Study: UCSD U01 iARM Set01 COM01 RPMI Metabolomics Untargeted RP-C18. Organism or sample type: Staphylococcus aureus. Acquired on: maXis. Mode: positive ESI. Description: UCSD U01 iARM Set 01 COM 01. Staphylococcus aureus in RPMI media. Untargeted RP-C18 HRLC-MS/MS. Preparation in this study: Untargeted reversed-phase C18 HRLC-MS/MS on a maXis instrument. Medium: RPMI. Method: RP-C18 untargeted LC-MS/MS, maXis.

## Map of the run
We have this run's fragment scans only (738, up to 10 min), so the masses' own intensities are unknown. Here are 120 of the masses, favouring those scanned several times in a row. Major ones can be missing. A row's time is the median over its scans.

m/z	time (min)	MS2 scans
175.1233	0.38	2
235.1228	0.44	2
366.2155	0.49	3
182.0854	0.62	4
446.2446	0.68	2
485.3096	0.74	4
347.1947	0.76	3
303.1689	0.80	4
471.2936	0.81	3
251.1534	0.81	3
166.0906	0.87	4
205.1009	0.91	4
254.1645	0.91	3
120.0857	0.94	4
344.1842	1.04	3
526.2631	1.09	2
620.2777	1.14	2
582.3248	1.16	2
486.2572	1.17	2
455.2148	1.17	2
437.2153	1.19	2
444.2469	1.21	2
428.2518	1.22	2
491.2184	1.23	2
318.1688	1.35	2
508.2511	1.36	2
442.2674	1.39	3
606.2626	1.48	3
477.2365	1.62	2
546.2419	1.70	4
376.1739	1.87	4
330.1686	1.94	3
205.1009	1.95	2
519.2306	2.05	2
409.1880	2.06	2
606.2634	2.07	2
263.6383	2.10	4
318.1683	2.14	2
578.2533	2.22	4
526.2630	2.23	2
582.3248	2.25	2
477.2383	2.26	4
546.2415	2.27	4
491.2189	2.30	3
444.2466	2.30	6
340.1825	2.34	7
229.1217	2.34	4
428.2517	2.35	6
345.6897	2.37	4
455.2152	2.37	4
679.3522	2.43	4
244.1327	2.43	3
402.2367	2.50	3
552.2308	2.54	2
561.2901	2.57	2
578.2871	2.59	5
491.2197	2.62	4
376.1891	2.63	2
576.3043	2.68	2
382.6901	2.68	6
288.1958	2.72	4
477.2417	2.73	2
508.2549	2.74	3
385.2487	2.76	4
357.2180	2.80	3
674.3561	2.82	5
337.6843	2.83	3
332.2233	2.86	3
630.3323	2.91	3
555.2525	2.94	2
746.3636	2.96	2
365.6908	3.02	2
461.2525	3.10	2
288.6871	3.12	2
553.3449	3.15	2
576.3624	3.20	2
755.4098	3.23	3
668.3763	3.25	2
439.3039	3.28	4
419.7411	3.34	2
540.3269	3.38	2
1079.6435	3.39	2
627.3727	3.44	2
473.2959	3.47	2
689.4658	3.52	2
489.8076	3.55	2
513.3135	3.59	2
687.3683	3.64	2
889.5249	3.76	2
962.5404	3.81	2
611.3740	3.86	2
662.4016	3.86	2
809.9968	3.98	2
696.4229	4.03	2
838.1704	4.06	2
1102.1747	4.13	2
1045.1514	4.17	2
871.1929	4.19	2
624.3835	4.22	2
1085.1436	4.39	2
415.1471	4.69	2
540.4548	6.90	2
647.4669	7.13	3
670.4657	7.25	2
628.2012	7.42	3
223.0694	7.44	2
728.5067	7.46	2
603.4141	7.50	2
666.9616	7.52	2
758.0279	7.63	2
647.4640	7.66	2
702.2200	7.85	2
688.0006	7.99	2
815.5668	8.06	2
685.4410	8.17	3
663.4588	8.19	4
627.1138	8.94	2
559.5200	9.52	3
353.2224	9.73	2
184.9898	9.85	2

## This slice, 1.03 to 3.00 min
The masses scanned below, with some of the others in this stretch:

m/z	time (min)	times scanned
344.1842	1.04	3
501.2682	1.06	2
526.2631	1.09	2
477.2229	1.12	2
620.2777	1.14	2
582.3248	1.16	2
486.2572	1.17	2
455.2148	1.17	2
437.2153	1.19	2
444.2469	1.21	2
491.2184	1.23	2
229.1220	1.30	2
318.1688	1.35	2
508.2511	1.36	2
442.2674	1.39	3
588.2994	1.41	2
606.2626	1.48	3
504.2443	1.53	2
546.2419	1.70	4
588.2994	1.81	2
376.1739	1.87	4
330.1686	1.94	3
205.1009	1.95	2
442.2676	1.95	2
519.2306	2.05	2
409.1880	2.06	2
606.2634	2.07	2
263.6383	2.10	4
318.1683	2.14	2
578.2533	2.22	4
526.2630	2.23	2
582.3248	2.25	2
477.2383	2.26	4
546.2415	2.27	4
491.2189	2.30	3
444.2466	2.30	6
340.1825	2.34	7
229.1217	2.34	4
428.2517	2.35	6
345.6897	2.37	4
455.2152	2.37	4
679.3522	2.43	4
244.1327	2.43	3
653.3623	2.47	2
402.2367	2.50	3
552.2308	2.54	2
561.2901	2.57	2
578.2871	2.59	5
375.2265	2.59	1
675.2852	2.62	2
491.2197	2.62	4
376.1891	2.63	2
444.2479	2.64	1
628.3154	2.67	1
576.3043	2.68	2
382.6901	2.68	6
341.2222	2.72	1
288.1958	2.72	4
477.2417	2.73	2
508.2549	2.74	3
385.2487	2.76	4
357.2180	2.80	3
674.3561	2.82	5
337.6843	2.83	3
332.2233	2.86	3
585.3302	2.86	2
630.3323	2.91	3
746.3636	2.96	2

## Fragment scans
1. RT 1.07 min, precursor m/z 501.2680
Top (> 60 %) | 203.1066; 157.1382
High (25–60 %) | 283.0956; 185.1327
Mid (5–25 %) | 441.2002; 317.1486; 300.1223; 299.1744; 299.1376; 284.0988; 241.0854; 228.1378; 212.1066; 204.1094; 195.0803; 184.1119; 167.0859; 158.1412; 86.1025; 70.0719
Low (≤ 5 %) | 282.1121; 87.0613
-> Ion C21H37N6O8+, likely [M+H]+ of C21H36N6O8; structure open. (p = 0.99). Likely class: Polypeptides.
Candidates for C21H36N6O8 [M+H]+, with the chance of each: CC(C)CC(NC(=O)C(C)N)C(=O)NC(CC(N)=O)C(=O)N1CCCC1C(=O)NC(CO)C(=O)O (in silico): 7% | CCC(C)C(NC(=O)C(C)N)C(=O)NC(CC(N)=O)C(=O)N1CCCC1C(=O)NC(CO)C(=O)O (in silico): 4% | none of these: 89%

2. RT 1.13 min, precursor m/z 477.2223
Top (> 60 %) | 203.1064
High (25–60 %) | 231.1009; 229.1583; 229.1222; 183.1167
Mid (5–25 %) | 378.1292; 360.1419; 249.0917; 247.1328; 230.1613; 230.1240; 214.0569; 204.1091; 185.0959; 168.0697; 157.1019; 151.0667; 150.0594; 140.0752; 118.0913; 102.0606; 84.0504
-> Ion C19H33N4O10+, likely [M+H]+ of C19H32N4O10; structure open. (p = 0.94). Likely class: Polypeptides.
Candidates for C19H32N4O10 [M+H]+, with the chance of each: CC(C)C(NC(=O)C(CCC(=O)O)NC(=O)C(CCC(=O)O)NC(=O)C(N)C(C)O)C(=O)O (in silico): 14% | none of these: 86%

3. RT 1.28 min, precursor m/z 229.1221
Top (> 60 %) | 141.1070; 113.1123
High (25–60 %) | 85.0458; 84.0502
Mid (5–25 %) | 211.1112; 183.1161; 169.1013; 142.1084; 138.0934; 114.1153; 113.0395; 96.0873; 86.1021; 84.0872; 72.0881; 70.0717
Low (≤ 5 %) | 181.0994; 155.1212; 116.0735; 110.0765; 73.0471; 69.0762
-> Losses from the precursor: H2O to 211.1112, C2H4O2 to 169.1013.

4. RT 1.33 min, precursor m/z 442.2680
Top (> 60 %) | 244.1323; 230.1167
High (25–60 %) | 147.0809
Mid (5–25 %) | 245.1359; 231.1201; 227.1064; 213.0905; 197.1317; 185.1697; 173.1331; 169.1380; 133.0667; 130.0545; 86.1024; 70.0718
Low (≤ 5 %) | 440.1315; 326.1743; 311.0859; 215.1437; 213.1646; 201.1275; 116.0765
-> Ion C20H36N5O6+, likely [M+H]+ of C20H35N5O6; structure open. (p = 0.91).
Candidates for C20H35N5O6 [M+H]+, with the chance of each: CCC(C)C(N)C(=O)NC(C(=O)N1CCCC1C(=O)NC(CC(N)=O)C(=O)O)C(C)C (in silico): 8% | CC(C)CC(N)C(=O)NC(C(=O)N1CCCC1C(=O)NC(CC(N)=O)C(=O)O)C(C)C (in silico): 4% | none of these: 88%

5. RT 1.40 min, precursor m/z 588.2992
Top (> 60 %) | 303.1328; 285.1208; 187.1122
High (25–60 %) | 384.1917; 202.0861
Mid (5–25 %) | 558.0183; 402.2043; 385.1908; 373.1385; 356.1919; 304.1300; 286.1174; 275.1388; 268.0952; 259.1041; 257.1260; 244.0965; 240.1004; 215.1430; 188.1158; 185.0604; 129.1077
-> Ion C24H42N7O10+, likely [M+H]+ of C24H41N7O10; structure open. (p = 0.93) Likely class: Carboxylic acids and derivatives.

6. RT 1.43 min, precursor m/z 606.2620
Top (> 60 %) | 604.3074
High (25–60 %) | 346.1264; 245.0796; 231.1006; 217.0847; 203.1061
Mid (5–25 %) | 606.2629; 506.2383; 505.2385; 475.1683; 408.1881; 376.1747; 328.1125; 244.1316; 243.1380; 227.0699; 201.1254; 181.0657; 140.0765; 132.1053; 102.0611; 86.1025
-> Ion formula probably C24H40N5O13+. (p = 0.76)

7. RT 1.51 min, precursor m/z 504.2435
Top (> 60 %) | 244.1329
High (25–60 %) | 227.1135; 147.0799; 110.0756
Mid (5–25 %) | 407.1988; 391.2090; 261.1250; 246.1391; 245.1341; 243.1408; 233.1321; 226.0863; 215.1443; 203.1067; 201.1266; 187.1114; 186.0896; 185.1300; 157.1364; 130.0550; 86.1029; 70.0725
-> Candidate ion formulas, none certain: C23H38NO11+ 0.15.

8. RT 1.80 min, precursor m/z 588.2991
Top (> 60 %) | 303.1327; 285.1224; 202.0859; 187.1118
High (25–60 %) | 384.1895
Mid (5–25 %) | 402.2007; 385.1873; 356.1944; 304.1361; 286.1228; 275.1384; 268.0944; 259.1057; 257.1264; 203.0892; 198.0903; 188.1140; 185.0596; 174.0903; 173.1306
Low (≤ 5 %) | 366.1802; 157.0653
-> Ion C24H42N7O10+, likely [M+H]+ of C24H41N7O10; structure open. (p = 0.96) Likely class: Carboxylic acids and derivatives.

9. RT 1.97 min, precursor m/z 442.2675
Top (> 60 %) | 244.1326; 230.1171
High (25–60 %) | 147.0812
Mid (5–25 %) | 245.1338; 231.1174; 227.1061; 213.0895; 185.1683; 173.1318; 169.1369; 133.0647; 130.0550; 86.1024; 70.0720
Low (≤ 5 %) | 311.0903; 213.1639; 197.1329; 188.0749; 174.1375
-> Ion C20H36N5O6+, likely [M+H]+ of C20H35N5O6; structure open. (p = 0.94).
Candidates for C20H35N5O6 [M+H]+, with the chance of each: CCC(C)C(N)C(=O)NC(C(=O)N1CCCC1C(=O)NC(CC(N)=O)C(=O)O)C(C)C (in silico): 8% | CC(C)CC(N)C(=O)NC(C(=O)N1CCCC1C(=O)NC(CC(N)=O)C(=O)O)C(C)C (in silico): 4% | none of these: 88%

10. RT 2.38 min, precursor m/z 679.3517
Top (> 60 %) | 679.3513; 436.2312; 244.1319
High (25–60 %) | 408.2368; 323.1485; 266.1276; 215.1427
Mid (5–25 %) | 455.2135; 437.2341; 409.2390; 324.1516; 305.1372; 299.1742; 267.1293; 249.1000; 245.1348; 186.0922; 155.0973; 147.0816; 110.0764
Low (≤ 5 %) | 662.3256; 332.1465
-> Ion C29H47N10O9+, likely [M+H]+ of C29H46N10O9; structure open. (p = 0.98). Likely class: Polypeptides.
Candidates for C29H46N10O9 [M+H]+, with the chance of each: CC(C)CC(NC(=O)CNC(=O)C(CCC(N)=O)NC(=O)C(N)Cc1cnc[nH]1)C(=O)N1CCCC1C(=O)NC(CCC(N)=O)C(=O)O: 46% | CCC(C)C(NC(=O)CNC(=O)C(CCC(N)=O)NC(=O)C(N)Cc1cnc[nH]1)C(=O)N1CCCC1C(=O)NC(CCC(N)=O)C(=O)O (in silico): 5% | none of these: 49%

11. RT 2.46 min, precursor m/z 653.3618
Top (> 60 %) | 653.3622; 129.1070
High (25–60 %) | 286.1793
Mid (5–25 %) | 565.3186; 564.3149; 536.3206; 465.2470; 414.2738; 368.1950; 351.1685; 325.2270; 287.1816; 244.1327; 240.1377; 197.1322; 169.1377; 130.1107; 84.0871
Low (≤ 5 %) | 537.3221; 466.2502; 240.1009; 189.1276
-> Ion C29H49N8O9+, likely [M+H]+ of C29H48N8O9; structure open. (p = 0.96). Likely class: Polypeptides.
Candidates for C29H48N8O9 [M+H]+, with the chance of each: CC(NC(=O)C(NC(=O)C1CCCN1C(=O)C(CCCCN)NC(=O)C(CCC(N)=O)NC(=O)C1CCC(=O)N1)C(C)C)C(=O)O (in silico): 14% | none of these: 86%

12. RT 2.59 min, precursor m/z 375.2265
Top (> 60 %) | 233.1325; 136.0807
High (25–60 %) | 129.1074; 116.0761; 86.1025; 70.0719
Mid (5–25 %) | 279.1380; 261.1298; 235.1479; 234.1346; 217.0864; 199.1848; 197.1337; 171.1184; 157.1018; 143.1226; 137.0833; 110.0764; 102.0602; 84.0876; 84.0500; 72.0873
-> Ion formula probably C16H31N4O6+. This spectrum alone may not be enough to confirm it. Much of the strong signal is not assigned to this ion.

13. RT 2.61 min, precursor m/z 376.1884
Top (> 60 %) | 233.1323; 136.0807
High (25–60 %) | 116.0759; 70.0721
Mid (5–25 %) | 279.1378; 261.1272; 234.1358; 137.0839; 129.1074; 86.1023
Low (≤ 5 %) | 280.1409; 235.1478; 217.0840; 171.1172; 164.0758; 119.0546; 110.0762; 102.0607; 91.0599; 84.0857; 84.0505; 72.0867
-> The ion is C19H26N3O5+. Much of the strong signal is not assigned to this ion.

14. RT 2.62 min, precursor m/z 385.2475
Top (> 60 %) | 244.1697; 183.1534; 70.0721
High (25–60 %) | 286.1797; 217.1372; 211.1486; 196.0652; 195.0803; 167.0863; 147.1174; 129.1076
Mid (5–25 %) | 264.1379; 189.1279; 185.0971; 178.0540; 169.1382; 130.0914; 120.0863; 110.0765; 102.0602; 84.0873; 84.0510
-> Not annotated.

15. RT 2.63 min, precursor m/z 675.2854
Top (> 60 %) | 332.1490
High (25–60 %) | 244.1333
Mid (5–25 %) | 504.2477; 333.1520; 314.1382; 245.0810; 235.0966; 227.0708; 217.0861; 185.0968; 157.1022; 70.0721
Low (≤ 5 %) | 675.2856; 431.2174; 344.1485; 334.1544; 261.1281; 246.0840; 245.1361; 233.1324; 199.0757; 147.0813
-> Ion C27H43N6O14+, likely [M+H]+ of C27H42N6O14; structure open. A better scan would help confirm this. (p = 0.82)

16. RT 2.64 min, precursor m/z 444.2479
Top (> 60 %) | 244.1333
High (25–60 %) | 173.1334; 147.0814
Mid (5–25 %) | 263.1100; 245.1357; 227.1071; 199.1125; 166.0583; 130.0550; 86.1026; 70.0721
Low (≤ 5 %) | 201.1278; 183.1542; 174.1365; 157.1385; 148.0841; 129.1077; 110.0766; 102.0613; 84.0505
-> Ion C19H34N5O7+, likely [M+H]+ of C19H33N5O7; structure open. A better scan would help confirm this. (p = 0.83).
Candidates for C19H33N5O7 [M+H]+, with the chance of each: CCC(C)C(NC(=O)C(N)CO)C(=O)N1CCCC1C(=O)NC(CCC(N)=O)C(=O)O (in silico): 10% | CC(C)CC(NC(=O)C(N)CO)C(=O)N1CCCC1C(=O)NC(CCC(N)=O)C(=O)O (in silico): 5% | none of these: 85%

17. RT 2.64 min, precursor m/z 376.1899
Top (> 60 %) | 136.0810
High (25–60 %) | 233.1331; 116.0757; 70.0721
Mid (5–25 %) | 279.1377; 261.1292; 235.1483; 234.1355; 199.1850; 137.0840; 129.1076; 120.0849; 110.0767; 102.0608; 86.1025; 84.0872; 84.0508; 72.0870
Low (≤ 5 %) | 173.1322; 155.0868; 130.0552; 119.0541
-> The ion is C19H26N3O5+. Much of the strong signal is not assigned to this ion.

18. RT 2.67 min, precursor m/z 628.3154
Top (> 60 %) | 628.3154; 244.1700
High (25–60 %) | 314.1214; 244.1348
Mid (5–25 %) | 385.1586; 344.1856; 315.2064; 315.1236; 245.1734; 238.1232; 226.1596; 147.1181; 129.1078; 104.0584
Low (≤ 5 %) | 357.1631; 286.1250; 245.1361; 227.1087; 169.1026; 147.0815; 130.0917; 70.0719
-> Ion C27H46N7O8S+, likely [M+H]+ of C27H45N7O8S; structure open. A better scan would help confirm this. (p = 0.79).
Candidates for C27H45N7O8S [M+H]+, with the chance of each: CSCCC(NC(=O)C(C)NC(=O)C1CCC(=O)N1)C(=O)NC(C)C(=O)N1CCCC1C(=O)NC(CCCCN)C(=O)O (in silico): 13% | none of these: 87%

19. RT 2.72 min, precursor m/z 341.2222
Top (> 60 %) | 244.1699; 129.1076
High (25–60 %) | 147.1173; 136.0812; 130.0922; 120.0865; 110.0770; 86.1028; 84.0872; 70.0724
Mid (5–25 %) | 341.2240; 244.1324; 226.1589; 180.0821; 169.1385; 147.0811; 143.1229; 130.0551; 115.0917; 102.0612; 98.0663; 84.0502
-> Ion formula probably C16H29N4O4+. A better scan would help confirm this. Much of the strong signal is not assigned to this ion.

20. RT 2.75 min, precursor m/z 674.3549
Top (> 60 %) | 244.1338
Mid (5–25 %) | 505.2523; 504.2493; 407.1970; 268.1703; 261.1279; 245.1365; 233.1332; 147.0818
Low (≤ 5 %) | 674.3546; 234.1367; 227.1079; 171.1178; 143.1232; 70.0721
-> Tentatively CC(N)C(=O)NC(C(=O)N1CCCC1C(=O)NC(Cc1ccc(O)cc1)C(=O)N1CCCC1C(=O)NC(CCC(N)=O)C(=O)O)C(C)C or a related isomer (C32H47N7O9, [M+H]+). (p = 0.51)

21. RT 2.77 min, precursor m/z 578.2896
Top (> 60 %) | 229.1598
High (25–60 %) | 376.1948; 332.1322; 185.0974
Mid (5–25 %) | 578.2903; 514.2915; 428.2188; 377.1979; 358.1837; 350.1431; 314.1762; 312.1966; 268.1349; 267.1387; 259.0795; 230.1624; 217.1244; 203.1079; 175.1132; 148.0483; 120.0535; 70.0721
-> Ion C24H44N5O9S+, likely [M+H]+ of C24H43N5O9S; structure open. A better scan would help confirm this. (p = 0.77)

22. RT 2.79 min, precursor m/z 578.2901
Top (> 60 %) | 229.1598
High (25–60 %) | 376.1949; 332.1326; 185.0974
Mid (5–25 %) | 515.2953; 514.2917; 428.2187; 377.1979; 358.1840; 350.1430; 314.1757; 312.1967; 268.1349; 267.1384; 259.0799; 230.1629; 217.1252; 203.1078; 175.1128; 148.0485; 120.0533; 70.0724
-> Ion C24H44N5O9S+, likely [M+H]+ of C24H43N5O9S; structure open. A better scan would help confirm this. (p = 0.76)

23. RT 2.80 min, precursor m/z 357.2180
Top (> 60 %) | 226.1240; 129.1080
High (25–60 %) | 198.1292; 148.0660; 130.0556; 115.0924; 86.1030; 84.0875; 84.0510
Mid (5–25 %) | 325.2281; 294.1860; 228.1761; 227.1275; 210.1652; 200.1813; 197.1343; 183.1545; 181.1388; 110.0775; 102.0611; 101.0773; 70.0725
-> Losses from the precursor: C5H7NO3 to 228.1761. Ion formula probably C16H29N4O5+. This spectrum alone may not be enough to confirm it. Much of the strong signal is not assigned to this ion.

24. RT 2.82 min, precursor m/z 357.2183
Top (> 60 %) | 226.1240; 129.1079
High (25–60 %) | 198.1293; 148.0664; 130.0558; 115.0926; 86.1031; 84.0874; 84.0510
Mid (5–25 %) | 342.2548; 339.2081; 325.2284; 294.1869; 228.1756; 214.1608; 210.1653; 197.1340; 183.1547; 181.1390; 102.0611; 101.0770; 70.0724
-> Losses from the precursor: C5H7NO3 to 228.1756. Ion formula probably C16H29N4O5+. This spectrum alone may not be enough to confirm it. Much of the strong signal is not assigned to this ion.

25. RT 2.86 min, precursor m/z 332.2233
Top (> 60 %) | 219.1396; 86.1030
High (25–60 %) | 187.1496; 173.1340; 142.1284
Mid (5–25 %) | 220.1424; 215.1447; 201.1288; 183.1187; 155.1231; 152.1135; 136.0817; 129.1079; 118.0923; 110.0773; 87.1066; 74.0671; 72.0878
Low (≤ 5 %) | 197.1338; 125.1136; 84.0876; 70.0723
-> Ion formula probably C15H30N3O5+. Much of the strong signal is not assigned to this ion.

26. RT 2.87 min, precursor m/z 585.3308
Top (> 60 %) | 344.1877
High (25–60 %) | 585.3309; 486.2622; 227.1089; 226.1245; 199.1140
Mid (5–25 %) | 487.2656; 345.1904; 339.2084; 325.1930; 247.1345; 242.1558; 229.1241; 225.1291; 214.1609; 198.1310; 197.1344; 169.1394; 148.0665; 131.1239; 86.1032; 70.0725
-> Ion formula probably C26H45N6O9+. A better scan would help confirm this. (p = 0.64)

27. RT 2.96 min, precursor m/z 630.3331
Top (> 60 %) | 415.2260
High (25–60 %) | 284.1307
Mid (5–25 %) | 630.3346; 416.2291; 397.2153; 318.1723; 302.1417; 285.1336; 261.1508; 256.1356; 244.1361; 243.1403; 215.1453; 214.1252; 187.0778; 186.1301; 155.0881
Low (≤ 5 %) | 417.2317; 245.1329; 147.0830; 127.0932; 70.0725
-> Ion C30H44N7O8+, likely [M+H]+ of C30H43N7O8; structure open. (p = 0.88). Likely class: Polypeptides. A better scan would help confirm this.
Candidates for C30H43N7O8 [M+H]+, with the chance of each: NCCCCC(NC(=O)C1CCC(=O)N1)C(=O)NC(Cc1ccccc1)C(=O)N1CCCC1C(=O)NC(CCC(N)=O)C(=O)O (in silico): 18% | none of these: 82%

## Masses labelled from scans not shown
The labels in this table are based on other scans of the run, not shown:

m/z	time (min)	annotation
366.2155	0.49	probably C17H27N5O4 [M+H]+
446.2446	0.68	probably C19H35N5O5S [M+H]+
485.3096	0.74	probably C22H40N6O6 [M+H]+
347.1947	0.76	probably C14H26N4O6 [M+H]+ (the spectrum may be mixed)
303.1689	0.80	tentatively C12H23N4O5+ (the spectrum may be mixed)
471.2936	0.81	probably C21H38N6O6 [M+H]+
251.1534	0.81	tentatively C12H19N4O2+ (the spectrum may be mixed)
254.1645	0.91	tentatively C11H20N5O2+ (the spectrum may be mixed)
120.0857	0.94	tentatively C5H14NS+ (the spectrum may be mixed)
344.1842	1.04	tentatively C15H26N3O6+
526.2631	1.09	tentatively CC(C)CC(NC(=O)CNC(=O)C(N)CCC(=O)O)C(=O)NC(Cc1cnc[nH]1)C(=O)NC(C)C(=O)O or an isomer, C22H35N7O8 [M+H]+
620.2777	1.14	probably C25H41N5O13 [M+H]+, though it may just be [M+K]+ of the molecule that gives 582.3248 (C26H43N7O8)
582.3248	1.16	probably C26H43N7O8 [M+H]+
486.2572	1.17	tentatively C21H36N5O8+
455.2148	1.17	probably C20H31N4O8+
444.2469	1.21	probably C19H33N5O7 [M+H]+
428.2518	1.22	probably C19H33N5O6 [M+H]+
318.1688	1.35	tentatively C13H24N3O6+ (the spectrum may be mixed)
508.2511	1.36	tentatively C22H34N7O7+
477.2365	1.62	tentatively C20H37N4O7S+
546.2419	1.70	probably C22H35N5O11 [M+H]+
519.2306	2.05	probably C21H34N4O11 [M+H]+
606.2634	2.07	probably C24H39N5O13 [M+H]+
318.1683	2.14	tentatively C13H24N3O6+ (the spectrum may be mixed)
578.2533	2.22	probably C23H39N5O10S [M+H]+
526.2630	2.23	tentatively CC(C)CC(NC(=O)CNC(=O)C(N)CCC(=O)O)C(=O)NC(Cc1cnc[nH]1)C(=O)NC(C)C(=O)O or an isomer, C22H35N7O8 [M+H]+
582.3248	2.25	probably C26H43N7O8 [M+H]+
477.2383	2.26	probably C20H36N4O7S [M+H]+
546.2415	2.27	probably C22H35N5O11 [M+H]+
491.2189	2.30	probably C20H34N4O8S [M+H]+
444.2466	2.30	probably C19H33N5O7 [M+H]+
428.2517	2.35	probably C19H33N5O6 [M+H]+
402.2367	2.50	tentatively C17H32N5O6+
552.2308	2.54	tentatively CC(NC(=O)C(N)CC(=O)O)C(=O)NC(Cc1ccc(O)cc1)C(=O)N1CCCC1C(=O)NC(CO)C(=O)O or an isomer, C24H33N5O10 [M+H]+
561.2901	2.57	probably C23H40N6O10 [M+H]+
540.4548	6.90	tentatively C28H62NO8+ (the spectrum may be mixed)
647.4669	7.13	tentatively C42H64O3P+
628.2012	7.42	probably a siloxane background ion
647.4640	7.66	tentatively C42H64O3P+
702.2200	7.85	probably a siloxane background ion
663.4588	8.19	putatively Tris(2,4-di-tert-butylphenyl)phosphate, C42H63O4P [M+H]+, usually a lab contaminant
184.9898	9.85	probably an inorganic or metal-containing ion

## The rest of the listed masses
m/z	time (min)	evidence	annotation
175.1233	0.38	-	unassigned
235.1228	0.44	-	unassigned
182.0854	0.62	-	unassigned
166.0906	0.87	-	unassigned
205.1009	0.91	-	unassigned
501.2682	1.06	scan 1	probably C21H36N6O8 [M+H]+
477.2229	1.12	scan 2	probably C19H32N4O10 [M+H]+
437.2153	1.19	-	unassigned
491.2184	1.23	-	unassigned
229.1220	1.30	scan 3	unassigned
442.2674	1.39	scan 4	probably C20H35N5O6 [M+H]+
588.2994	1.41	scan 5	probably C24H41N7O10 [M+H]+
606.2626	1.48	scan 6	tentatively C24H40N5O13+
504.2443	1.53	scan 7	unassigned
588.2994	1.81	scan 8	probably C24H41N7O10 [M+H]+
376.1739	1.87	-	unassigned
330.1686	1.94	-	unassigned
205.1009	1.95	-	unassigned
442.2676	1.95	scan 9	probably C20H35N5O6 [M+H]+
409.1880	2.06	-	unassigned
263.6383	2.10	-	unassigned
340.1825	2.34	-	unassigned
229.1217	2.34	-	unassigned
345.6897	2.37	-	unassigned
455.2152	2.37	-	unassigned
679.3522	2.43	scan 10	probably C29H46N10O9 [M+H]+
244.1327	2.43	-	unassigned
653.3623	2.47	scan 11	probably C29H48N8O9 [M+H]+
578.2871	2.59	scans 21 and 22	probably C24H43N5O9S [M+H]+
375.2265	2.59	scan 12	tentatively C16H31N4O6+ (the spectrum may be mixed)
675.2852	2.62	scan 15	probably C27H42N6O14 [M+H]+
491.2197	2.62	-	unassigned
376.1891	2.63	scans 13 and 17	probably C19H26N3O5+ (the spectrum may be mixed)
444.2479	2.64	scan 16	probably C19H33N5O7 [M+H]+
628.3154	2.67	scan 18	probably C27H45N7O8S [M+H]+
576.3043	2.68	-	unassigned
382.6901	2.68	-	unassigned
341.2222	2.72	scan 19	tentatively C16H29N4O4+ (the spectrum may be mixed)
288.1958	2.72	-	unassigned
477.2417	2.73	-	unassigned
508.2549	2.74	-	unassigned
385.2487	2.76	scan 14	unassigned
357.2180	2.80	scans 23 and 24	tentatively C16H29N4O5+ (the spectrum may be mixed)
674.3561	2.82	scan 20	tentatively CC(N)C(=O)NC(C(=O)N1CCCC1C(=O)NC(Cc1ccc(O)cc1)C(=O)N1CCCC1C(=O)NC(CCC(N)=O)C(=O)O)C(C)C or an isomer, C32H47N7O9 [M+H]+
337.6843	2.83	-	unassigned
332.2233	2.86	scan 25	tentatively C15H30N3O5+ (the spectrum may be mixed)
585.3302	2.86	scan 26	tentatively C26H45N6O9+
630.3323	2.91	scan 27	probably C30H43N7O8 [M+H]+
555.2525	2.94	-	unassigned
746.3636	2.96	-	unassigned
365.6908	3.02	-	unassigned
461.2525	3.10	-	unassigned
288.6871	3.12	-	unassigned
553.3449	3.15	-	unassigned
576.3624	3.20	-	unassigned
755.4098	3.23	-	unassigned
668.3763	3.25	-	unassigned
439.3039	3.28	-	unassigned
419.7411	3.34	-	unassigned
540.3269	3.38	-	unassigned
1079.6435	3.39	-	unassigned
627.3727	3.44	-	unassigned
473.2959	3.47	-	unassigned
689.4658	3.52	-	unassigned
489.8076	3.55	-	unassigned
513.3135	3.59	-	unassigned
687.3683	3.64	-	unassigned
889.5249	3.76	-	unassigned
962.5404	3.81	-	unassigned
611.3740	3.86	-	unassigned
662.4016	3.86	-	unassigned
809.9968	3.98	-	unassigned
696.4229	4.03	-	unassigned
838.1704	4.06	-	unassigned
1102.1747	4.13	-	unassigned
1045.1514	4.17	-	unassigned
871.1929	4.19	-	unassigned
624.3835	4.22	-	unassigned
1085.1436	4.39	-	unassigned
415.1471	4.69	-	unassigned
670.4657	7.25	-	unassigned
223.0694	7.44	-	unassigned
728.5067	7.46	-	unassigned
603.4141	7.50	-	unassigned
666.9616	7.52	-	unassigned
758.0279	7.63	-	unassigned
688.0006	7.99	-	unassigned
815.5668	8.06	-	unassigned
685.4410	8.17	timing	probably [M+Na]+ of the molecule that gives 663.4588 (putatively Tris(2,4-di-tert-butylphenyl)phosphate), usually a lab contaminant
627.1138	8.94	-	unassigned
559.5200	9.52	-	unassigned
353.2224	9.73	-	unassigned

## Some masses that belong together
- At 8.19 min, 2 masses probably come from one molecule, putatively Tris(2,4-di-tert-butylphenyl)phosphate (C42H63O4P), usually a lab contaminant: 663.4588 [M+H]+ and 685.4410 [M+Na]+.